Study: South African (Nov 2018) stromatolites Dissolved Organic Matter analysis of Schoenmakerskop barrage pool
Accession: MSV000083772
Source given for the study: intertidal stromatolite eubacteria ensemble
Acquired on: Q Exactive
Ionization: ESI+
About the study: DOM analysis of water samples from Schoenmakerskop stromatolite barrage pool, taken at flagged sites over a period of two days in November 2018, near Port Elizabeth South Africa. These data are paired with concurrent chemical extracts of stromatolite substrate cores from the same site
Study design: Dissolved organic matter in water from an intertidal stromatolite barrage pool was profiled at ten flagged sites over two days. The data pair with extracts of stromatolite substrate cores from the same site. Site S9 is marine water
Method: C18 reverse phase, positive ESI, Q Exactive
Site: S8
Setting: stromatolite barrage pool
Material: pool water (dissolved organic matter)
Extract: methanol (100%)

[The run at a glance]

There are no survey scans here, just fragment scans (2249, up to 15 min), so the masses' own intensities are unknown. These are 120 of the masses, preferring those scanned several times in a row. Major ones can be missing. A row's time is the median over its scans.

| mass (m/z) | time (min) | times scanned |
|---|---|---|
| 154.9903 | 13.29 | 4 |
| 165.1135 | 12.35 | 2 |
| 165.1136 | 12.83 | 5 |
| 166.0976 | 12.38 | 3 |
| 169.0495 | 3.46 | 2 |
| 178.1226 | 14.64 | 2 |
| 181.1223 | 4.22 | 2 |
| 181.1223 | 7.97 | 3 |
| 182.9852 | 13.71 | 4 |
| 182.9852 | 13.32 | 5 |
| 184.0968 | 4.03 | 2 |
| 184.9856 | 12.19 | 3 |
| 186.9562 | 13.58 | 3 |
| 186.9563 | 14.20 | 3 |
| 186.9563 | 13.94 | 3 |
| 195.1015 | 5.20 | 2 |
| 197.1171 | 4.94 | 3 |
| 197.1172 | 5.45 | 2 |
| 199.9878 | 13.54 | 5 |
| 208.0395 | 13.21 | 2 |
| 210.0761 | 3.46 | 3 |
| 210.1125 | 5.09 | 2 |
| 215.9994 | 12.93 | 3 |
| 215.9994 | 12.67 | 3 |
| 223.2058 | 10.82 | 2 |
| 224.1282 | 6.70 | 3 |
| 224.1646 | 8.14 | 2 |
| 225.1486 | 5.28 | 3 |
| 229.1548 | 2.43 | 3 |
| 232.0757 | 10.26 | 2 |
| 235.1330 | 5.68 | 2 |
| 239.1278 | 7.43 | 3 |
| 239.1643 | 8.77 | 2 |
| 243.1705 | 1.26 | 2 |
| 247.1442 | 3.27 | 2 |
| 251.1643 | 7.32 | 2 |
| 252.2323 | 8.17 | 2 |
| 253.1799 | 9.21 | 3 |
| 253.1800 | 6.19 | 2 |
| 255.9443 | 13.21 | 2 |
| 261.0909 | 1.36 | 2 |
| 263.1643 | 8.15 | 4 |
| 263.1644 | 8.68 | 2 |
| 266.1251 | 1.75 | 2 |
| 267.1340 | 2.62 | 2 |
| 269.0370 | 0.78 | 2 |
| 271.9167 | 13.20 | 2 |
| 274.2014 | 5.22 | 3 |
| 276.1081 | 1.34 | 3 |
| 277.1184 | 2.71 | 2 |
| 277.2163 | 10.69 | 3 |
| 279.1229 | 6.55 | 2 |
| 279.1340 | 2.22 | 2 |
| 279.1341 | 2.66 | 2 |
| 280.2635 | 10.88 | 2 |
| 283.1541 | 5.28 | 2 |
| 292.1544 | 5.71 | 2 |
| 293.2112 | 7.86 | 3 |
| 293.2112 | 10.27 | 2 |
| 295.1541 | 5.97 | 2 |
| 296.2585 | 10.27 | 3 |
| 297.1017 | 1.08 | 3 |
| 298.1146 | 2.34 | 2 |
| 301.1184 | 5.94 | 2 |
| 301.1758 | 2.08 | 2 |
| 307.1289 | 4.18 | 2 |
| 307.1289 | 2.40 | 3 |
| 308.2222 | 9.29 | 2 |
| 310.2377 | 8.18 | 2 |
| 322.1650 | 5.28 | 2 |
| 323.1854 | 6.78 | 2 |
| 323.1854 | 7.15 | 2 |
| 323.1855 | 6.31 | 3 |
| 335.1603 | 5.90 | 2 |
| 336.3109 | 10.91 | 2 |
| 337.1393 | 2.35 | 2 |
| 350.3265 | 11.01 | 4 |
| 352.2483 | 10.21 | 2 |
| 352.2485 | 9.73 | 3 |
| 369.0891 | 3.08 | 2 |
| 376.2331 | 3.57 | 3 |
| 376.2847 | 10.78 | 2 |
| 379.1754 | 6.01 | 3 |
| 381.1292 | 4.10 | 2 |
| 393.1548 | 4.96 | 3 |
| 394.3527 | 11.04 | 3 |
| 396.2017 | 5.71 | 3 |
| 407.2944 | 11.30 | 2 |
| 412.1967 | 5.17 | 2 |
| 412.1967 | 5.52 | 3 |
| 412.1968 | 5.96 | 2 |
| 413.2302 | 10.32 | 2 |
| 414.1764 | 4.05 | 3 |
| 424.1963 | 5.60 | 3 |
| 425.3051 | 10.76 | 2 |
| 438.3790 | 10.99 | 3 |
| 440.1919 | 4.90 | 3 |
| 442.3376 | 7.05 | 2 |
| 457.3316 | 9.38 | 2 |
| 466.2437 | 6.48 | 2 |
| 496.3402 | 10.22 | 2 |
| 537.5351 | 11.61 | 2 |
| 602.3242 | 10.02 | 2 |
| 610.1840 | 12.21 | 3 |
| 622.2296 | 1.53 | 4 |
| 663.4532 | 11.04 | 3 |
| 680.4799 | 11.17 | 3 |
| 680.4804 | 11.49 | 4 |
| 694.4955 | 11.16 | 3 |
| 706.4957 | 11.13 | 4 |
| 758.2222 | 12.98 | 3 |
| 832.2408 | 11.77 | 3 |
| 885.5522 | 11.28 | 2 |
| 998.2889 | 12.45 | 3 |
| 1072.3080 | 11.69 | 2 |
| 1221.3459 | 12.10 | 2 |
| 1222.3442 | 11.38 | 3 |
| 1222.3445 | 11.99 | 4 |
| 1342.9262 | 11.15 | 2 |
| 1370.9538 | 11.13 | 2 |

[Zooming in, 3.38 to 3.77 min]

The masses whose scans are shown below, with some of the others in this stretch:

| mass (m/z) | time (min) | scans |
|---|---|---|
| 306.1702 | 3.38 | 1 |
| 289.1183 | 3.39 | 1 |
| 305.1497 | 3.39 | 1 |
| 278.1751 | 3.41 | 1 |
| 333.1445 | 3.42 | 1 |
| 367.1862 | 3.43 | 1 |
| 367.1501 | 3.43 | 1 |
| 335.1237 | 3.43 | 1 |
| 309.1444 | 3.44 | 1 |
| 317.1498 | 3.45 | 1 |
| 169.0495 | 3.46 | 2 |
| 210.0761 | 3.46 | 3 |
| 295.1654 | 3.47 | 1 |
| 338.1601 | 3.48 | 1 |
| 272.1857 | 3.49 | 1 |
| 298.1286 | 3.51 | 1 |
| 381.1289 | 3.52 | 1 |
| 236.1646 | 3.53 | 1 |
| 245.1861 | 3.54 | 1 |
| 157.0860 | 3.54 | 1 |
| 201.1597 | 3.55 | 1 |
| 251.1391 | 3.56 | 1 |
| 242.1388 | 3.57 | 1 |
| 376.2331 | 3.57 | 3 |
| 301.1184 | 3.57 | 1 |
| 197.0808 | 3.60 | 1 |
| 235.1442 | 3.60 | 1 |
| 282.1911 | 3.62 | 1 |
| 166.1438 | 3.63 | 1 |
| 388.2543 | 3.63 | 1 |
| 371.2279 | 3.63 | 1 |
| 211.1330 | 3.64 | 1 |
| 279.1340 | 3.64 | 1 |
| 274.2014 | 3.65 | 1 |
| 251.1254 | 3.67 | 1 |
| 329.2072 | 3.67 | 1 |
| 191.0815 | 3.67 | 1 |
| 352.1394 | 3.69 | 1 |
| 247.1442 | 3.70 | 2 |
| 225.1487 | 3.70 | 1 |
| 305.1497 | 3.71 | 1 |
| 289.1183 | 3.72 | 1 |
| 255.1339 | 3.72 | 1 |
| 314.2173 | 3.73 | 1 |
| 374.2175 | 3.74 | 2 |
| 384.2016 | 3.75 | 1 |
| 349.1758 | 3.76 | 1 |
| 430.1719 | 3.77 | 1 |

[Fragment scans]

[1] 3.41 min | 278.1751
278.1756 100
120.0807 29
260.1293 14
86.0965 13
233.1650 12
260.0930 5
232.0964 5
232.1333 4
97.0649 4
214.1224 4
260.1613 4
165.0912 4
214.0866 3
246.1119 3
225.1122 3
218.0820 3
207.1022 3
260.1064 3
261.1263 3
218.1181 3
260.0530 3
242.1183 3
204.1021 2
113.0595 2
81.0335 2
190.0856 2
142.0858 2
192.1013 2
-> Composition C16H24NO3+; not identified further.
Fragment ions: 278.1756 = precursor; 232.1333 = C14H18NO2+ loss of C2H6O; 218.1181 = C13H16NO2+ loss of C3H8O; 214.1224 = C14H16NO+; 207.1022 = C12H15O3+ loss of C4H9N; 204.1021 = C12H14NO2+ loss of C4H10O; 192.1013 = C11H14NO2+ loss of C5H10O; 190.0856 = C11H12NO2+ loss of C5H12O; 165.0912 = C10H13O2+ loss of C6H11NO; 142.0858 = C7H12NO2+ loss of C9H12O; 120.0807 = C8H10N+ loss of C8H14O3; 113.0595 = C6H9O2+ loss of C10H15NO; 97.0649 = C6H9O+ loss of C10H15NO2; 86.0965 = C5H12N+ loss of C11H12O3; 81.0335 = C5H5O+ loss of C11H19NO2

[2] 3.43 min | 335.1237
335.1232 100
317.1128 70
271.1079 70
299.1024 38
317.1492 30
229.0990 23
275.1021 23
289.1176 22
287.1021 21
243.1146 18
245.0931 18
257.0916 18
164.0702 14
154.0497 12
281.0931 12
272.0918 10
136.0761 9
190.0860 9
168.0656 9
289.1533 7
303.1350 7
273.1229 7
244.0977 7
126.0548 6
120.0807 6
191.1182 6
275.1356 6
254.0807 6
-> Composition C16H19N2O6+; not identified further.
Fragment ions: 335.1232 = precursor; 317.1128 = C16H17N2O5+ loss of H2O; 299.1024 = C16H15N2O4+ loss of 2 H2O; 289.1176 = C15H17N2O4+ loss of CH2O2; 287.1021 = C15H15N2O4+ loss of CH4O2; 275.1021 = C14H15N2O4+ loss of C2H4O2; 273.1229 = C15H17N2O3+ loss of CH2O3; 272.0918 = C15H14NO4+ loss of CH5NO2; 271.1079 = C15H15N2O3+ loss of CH2O2 + H2O; 257.0916 = C14H13N2O3+ loss of C2H6O3; 254.0807 = C15H12NO3+; 244.0977 = C14H14NO3+ loss of C2H5NO3; 191.1182 = C11H15N2O+ loss of C5H4O5; 190.0860 = C11H12NO2+ loss of C5H7NO4; 168.0656 = C8H10NO3+ loss of C8H9NO3; 164.0702 = C9H10NO2+ loss of C7H9NO4; 154.0497 = C7H8NO3+ loss of C9H11NO3; 136.0761 = C8H10NO+ loss of C8H9NO5; 126.0548 = C6H8NO2+; 120.0807 = C8H10N+

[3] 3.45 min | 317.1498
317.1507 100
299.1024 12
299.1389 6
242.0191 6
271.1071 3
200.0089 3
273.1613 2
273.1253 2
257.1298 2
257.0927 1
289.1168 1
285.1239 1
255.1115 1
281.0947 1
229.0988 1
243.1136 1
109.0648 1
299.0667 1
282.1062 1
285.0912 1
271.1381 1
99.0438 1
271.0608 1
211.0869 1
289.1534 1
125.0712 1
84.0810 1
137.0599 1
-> Best ion formula, uncertain: C17H21N2O4+. This ion alone may not settle the call.

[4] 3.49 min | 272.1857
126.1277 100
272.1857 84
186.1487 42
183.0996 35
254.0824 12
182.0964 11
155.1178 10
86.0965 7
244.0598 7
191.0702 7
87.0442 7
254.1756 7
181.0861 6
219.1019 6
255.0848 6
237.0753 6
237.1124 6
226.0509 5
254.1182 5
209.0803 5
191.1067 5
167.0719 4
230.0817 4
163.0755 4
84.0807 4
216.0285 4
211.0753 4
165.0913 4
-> Best ion formula, uncertain: C14H26NO4+. A better scan would help confirm this.
Fragment ions: 272.1857 = precursor; 254.1756 = C14H24NO3+ loss of H2O; 191.1067 = C12H15O2+; 186.1487 = C10H20NO2+ loss of C4H6O2; 126.1277 = C8H16N+ loss of C6H10O4; 87.0442 = C4H7O2+ loss of C10H19NO2; 86.0965 = C5H12N+ loss of C9H14O4

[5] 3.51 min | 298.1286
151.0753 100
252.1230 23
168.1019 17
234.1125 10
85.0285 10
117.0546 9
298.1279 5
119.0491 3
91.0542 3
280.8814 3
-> Tentatively COc1cc(CCNC(CCC(=O)O)C(=O)O)ccc1O or a related isomer (C14H19NO6, [M+H]+).
Fragment ions: 298.1279 = precursor; 252.1230 = C13H18NO4+ loss of CH2O2; 234.1125 = C13H16NO3+ loss of CH2O2 + H2O; 168.1019 = C9H14NO2+ loss of C5H6O4; 151.0753 = C9H11O2+ loss of C5H9NO4; 117.0546 = C5H9O3+ loss of C9H11NO3; 85.0285 = C4H5O2+

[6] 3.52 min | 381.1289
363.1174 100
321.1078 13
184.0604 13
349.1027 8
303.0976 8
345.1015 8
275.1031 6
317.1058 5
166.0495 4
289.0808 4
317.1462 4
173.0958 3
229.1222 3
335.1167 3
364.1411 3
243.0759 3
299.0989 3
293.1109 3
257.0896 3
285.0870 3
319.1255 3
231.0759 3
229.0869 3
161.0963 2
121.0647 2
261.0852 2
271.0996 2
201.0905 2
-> Likely formula C17H20N2O8 ([M+H]+, ion C17H21N2O8+).
Fragment ions: 363.1174 = C17H19N2O7+ loss of H2O; 349.1027 = C16H17N2O7+ loss of CH4O; 321.1078 = C15H17N2O6+ loss of C2H4O2; 303.0976 = C15H15N2O5+ loss of C2H6O3; 275.1031 = C14H15N2O4+ loss of C3H6O4; 184.0604 = C8H10NO4+ loss of C9H11NO4; 166.0495 = C8H8NO3+

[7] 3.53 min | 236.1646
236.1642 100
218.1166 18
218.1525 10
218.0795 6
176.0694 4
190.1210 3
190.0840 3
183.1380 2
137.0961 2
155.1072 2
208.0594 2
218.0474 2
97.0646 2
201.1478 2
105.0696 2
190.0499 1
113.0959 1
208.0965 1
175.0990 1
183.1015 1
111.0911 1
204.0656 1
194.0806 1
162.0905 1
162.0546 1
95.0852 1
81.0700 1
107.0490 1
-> Best ion formula, uncertain: C14H22NO2+.

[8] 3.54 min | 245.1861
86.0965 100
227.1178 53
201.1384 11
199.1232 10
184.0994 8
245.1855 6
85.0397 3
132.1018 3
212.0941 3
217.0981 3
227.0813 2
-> Tentatively Leucylleucine, CC(C)CC(N)C(=O)NC(CC(C)C)C(=O)O or a related isomer (C12H24N2O3, [M+H]+). Class: Carboxylic acids and derivatives. A better scan would help confirm this.
Fragment ions: 245.1855 = precursor; 86.0965 = C5H12N+ loss of C7H13NO3
Possible structures for C12H24N2O3 [M+H]+ (probability): Leucylleucine, CC(C)CC(N)C(=O)NC(CC(C)C)C(=O)O, p=0.23; H-Leu-Ile-OH, CCC(C)C(NC(=O)C(N)CC(C)C)C(=O)O, p=0.06; something else, p=0.71

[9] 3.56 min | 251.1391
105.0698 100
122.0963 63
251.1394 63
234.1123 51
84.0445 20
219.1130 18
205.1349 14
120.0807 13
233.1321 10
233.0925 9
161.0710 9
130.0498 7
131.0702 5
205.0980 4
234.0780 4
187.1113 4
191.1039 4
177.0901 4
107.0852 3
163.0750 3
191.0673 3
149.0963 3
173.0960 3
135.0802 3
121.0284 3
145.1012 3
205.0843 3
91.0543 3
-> Likely formula C13H18N2O3 ([M+H]+, ion C13H19N2O3+).
Fragment ions: 251.1394 = precursor; 234.1123 = C13H16NO3+ loss of NH3; 219.1130 = C12H15N2O2+ loss of CH4O; 205.0980 = C11H13N2O2+ loss of C2H6O; 161.0710 = C9H9N2O+ loss of C4H10O2; 131.0702 = C6H11O3+ loss of C7H8N2; 130.0498 = C5H8NO3+ loss of C8H11N; 122.0963 = C8H12N+ loss of C5H7NO3; 120.0807 = C8H10N+ loss of C5H9NO3; 105.0698 = C8H9+ loss of C5H10N2O3; 84.0445 = C4H6NO+ loss of C9H13NO2
Possible structures for C13H18N2O3 [M+H]+ (probability): 2-amino-5-oxo-5-(2-phenylethylamino)pentanoic acid, NC(CCC(=O)NCCc1ccccc1)C(=O)O (in silico), p=0.23; something else, p=0.77

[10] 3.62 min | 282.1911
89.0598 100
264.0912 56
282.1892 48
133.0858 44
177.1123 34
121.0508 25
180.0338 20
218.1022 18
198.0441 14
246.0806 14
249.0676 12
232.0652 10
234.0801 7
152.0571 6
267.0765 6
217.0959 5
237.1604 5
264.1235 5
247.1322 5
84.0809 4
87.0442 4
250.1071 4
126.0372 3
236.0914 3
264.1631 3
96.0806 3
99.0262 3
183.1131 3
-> Best ion formula, uncertain: C12H28NO6+.
Fragment ions: 282.1892 = precursor; 177.1123 = C8H17O4+ loss of C4H11NO2; 89.0598 = C4H9O2+ loss of C8H19NO4; 87.0442 = C4H7O2+; 84.0809 = C5H10N+

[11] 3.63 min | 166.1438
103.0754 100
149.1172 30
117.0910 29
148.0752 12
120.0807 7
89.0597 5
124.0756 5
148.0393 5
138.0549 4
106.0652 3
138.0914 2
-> Best ion formula, uncertain: C7H20NO3+. The call may need more than this one scan.
Fragment ions: 149.1172 = C7H17O3+ loss of NH3; 117.0910 = C6H13O2+; 103.0754 = C5H11O2+; 89.0597 = C4H9O2+

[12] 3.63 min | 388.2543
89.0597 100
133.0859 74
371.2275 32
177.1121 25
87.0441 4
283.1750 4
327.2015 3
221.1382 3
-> C16H34O9, seen as [M+NH4]+; assigned to Octaethylene glycol, OCCOCCOCCOCCOCCOCCOCCOCCO. Class: Organooxygen compounds.
Fragment ions: 371.2275 = C16H35O9+ loss of NH3; 177.1121 = C8H17O4+; 89.0597 = C4H9O2+; 87.0441 = C4H7O2+
Possible structures for C16H34O9 [M+NH4]+ (probability): Octaethylene glycol, OCCOCCOCCOCCOCCOCCOCCOCCO, p=0.91; something else, p=0.09

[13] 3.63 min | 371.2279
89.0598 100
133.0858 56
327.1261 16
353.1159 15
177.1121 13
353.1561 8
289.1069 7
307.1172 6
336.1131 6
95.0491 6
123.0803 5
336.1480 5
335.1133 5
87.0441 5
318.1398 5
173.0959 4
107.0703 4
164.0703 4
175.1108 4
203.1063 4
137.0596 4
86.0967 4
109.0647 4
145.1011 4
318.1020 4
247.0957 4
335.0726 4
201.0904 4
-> Comes out with scan 12, and together they fit one molecule, C16H34O9, as [M+NH4]+ there and [M+H]+ here. Tentatively Octaethylene glycol, OCCOCCOCCOCCOCCOCCOCCOCCO (C16H34O9, [M+H]+).
Fragment ions: 203.1063 = C13H15O2+; 177.1121 = C8H17O4+ loss of C8H18O5; 175.1108 = C12H15O+; 173.0959 = C12H13O+; 137.0596 = C8H9O2+; 107.0703 = C4H11O3+; 95.0491 = C6H7O+; 89.0598 = C4H9O2+; 87.0441 = C4H7O2+
Possible structures for C16H34O9 [M+H]+ (probability): Octaethylene glycol, OCCOCCOCCOCCOCCOCCOCCOCCO, p=0.62; something else, p=0.38

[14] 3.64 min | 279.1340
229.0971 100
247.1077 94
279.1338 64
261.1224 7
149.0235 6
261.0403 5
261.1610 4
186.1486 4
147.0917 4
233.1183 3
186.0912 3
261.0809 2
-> Likely formula C14H18N2O4 ([M+H]+, ion C14H19N2O4+). A better scan would help confirm this.
Fragment ions: 279.1338 = precursor; 261.1224 = C14H17N2O3+ loss of H2O; 247.1077 = C13H15N2O3+ loss of CH4O; 229.0971 = C13H13N2O2+; 149.0235 = C8H5O3+ loss of C6H14N2O
Possible structures for C14H18N2O4 [M+H]+ (probability): alpha-ribazole, Cc1cc2ncn(C3OC(CO)C(O)C3O)c2cc1C, p=0.34; something else, p=0.66

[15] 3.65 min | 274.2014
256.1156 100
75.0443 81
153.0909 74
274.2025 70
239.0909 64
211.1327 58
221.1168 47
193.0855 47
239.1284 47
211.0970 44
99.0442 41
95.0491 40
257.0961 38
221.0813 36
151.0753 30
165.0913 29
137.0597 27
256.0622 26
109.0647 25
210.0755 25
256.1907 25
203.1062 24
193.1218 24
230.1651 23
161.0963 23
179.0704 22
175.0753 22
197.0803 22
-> Best ion formula, uncertain: C14H28NO4+.

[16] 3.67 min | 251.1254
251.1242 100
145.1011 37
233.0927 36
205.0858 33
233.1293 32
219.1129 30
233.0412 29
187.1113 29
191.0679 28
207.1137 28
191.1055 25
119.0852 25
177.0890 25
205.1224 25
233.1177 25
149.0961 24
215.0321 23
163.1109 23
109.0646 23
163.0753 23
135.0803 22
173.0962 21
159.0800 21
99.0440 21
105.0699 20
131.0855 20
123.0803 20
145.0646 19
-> Best ion formula, uncertain: C12H20NaO4+.
Fragment ions: 251.1242 = precursor; 191.0679 = C9H12NaO3+ loss of C3H8O; 177.0890 = C9H14NaO2+ loss of C3H6O2; 173.0962 = C12H13O+; 163.1109 = C11H15O+; 163.0753 = C10H11O2+; 159.0800 = C11H11O+; 149.0961 = C10H13O+; 145.1011 = C11H13+; 145.0646 = C10H9O+; 131.0855 = C10H11+; 119.0852 = C9H11+; 109.0646 = C7H9O+ loss of C5H11NaO3; 105.0699 = C8H9+; 99.0440 = C5H7O2+ loss of C7H13NaO2

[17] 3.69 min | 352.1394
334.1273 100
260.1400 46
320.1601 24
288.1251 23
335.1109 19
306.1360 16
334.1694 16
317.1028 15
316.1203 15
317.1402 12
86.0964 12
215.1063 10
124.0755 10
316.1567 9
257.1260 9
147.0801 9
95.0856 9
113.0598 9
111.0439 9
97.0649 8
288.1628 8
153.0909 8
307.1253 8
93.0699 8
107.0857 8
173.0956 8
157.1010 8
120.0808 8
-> Losses from the precursor: H2O + NH3 to 317.1028. Formula candidates: C17H22NO7+ 0.91. The first would be C17H21NO7 as [M+H]+. If C17H22NO7+: fragments: 334.1273 C17H20NO6+, 317.1028 C17H17O6+, 215.1063 C14H15O2+, 173.0956 C12H13O+, 157.1010 C12H13+, 153.0909 C9H13O2+, 147.0801 C10H11O+, 124.0755 C7H10NO+, 120.0808 C8H10N+, 113.0598 C6H9O2+, 111.0439 C6H7O2+, 107.0857 C8H11+, 97.0649 C6H9O+, 95.0856 C7H11+, 93.0699 C7H9+, 86.0964 C5H12N+. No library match.

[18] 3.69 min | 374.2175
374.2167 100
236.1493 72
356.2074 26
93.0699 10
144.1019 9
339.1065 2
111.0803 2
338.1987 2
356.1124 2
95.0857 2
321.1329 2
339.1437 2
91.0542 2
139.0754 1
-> Tentatively the lipid LDGTS 8:2;O (C18H31NO7, [M+H]+).
Fragment ions: 374.2167 = precursor; 356.2074 = C18H30NO6+ loss of H2O; 236.1493 = C10H22NO5+ loss of C8H10O2; 144.1019 = C7H14NO2+; 93.0699 = C7H9+

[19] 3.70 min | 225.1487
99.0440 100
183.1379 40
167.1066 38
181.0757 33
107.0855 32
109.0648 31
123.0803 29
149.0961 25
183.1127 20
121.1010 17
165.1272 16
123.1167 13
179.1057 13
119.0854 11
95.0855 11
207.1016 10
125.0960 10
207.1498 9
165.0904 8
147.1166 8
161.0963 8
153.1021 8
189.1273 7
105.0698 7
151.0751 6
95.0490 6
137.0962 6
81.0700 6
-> Likely formula C13H20O3 ([M+H]+, ion C13H21O3+).
Fragment ions: 189.1273 = C13H17O+ loss of 2 H2O; 183.1379 = C11H19O2+ loss of C2H2O; 179.1057 = C11H15O2+ loss of C2H6O; 167.1066 = C10H15O2+ loss of C3H6O; 165.1272 = C11H17O+ loss of C2H4O2; 165.0904 = C10H13O2+ loss of C3H8O; 161.0963 = C11H13O+; 151.0751 = C9H11O2+ loss of C4H10O; 149.0961 = C10H13O+ loss of C3H8O2; 147.1166 = C11H15+ loss of C2H6O3; 137.0962 = C9H13O+ loss of C4H8O2; 125.0960 = C8H13O+ loss of C5H8O2; 123.1167 = C9H15+ loss of C4H6O3; 119.0854 = C9H11+ loss of C4H10O3; 109.0648 = C7H9O+ loss of C6H12O2; 107.0855 = C8H11+ loss of C5H10O3; 105.0698 = C8H9+ loss of C5H12O3; 99.0440 = C5H7O2+ loss of C8H14O; 95.0855 = C7H11+ loss of C6H10O3; 95.0490 = C6H7O+ loss of C7H14O2; 81.0700 = C6H9+ loss of C7H12O3

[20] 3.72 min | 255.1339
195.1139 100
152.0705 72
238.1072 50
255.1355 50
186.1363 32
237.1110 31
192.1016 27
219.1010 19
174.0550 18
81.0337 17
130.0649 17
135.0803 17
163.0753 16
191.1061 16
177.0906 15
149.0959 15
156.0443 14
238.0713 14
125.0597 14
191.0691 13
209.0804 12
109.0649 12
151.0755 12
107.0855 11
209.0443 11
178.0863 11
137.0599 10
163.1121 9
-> Composition C12H19N2O4+; not identified further.
Fragment ions: 255.1355 = precursor; 238.1072 = C12H16NO4+ loss of NH3; 209.0804 = C11H13O4+ loss of CH6N2; 192.1016 = C11H14NO2+ loss of CH5NO2; 178.0863 = C10H12NO2+ loss of C2H7NO2; 177.0906 = C11H13O2+ loss of CH6N2O2; 174.0550 = C10H8NO2+; 163.1121 = C11H15O+ loss of CH4N2O3; 163.0753 = C10H11O2+ loss of C2H8N2O2; 156.0443 = C10H6NO+; 152.0705 = C8H10NO2+ loss of C4H9NO2; 151.0755 = C9H11O2+ loss of C3H8N2O2; 149.0959 = C10H13O+ loss of C2H6N2O3; 137.0599 = C8H9O2+ loss of C4H10N2O2; 130.0649 = C9H8N+; 125.0597 = C7H9O2+ loss of C5H10N2O2; 109.0649 = C7H9O+ loss of C5H10N2O3; 107.0855 = C8H11+ loss of C4H8N2O4; 81.0337 = C5H5O+ loss of C7H14N2O3
Possible structures for C12H18N2O4 [M+H]+ (probability): NCCCNC(Cc1ccc(O)c(O)c1)C(=O)O (in silico), p=0.12; something else, p=0.88

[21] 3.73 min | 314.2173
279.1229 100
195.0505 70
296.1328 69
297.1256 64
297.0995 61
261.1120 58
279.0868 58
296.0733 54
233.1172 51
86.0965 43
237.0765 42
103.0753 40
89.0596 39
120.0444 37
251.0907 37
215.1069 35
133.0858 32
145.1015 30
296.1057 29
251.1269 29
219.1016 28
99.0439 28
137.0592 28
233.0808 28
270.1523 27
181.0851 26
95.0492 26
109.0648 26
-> Composition C13H32NO7+; not identified further. A better scan would help confirm this.

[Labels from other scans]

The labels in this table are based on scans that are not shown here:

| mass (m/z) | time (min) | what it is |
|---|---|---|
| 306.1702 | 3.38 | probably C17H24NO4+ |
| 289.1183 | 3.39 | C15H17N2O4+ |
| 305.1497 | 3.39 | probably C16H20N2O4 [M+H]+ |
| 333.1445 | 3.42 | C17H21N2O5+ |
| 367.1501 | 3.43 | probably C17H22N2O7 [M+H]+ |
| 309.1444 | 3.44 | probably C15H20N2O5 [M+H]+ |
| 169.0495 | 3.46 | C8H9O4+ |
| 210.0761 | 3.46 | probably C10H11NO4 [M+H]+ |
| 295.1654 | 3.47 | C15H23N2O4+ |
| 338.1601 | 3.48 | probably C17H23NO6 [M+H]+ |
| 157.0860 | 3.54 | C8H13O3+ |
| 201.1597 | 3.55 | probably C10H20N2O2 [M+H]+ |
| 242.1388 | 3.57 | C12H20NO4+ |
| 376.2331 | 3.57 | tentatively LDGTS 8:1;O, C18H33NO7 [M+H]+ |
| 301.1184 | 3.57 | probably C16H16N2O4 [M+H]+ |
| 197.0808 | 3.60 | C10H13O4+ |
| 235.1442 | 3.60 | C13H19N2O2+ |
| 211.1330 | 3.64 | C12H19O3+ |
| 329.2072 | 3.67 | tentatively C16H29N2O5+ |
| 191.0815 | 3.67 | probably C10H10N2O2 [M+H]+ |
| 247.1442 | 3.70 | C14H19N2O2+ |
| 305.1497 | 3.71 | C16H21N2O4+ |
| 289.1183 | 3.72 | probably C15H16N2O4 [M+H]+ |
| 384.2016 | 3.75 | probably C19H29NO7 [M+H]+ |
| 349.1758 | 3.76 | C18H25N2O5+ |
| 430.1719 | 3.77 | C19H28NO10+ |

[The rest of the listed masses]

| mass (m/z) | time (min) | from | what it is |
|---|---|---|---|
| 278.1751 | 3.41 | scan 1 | C16H24NO3+ |
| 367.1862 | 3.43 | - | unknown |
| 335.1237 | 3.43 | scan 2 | C16H19N2O6+ |
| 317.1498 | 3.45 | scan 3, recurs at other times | tentatively C17H21N2O4+ (perhaps background, or a peak's tail) |
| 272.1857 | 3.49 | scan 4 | tentatively C14H26NO4+ |
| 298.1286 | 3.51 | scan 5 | tentatively COc1cc(CCNC(CCC(=O)O)C(=O)O)ccc1O or an isomer, C14H19NO6 [M+H]+ |
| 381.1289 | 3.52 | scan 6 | probably C17H20N2O8 [M+H]+ |
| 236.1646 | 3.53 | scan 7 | tentatively C14H22NO2+ |
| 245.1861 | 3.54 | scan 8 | tentatively Leucylleucine or an isomer, C12H24N2O3 [M+H]+ |
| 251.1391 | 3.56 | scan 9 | probably C13H18N2O3 [M+H]+ |
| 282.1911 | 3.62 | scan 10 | tentatively C12H28NO6+ |
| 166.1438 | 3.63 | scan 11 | tentatively C7H20NO3+ |
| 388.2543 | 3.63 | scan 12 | Octaethylene glycol, C16H34O9 [M+NH4]+, usually a lab contaminant |
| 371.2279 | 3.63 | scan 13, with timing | probably [M+H]+ of the molecule that gives 388.2543 (Octaethylene glycol), usually a lab contaminant |
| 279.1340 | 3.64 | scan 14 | probably C14H18N2O4 [M+H]+ |
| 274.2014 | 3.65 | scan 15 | tentatively C14H28NO4+ |
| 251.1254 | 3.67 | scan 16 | tentatively C12H20NaO4+ |
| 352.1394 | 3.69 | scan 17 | unknown |
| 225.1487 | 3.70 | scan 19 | probably C13H20O3 [M+H]+ |
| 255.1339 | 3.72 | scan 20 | C12H19N2O4+ |
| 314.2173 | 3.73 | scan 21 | probably C13H32NO7+ |
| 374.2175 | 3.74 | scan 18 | tentatively LDGTS 8:2;O, C18H31NO7 [M+H]+ |

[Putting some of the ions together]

- At 3.63 min, 2 masses probably come from one molecule, Octaethylene glycol (C16H34O9), usually a lab contaminant: 388.2543 [M+NH4]+ and 371.2279 [M+H]+.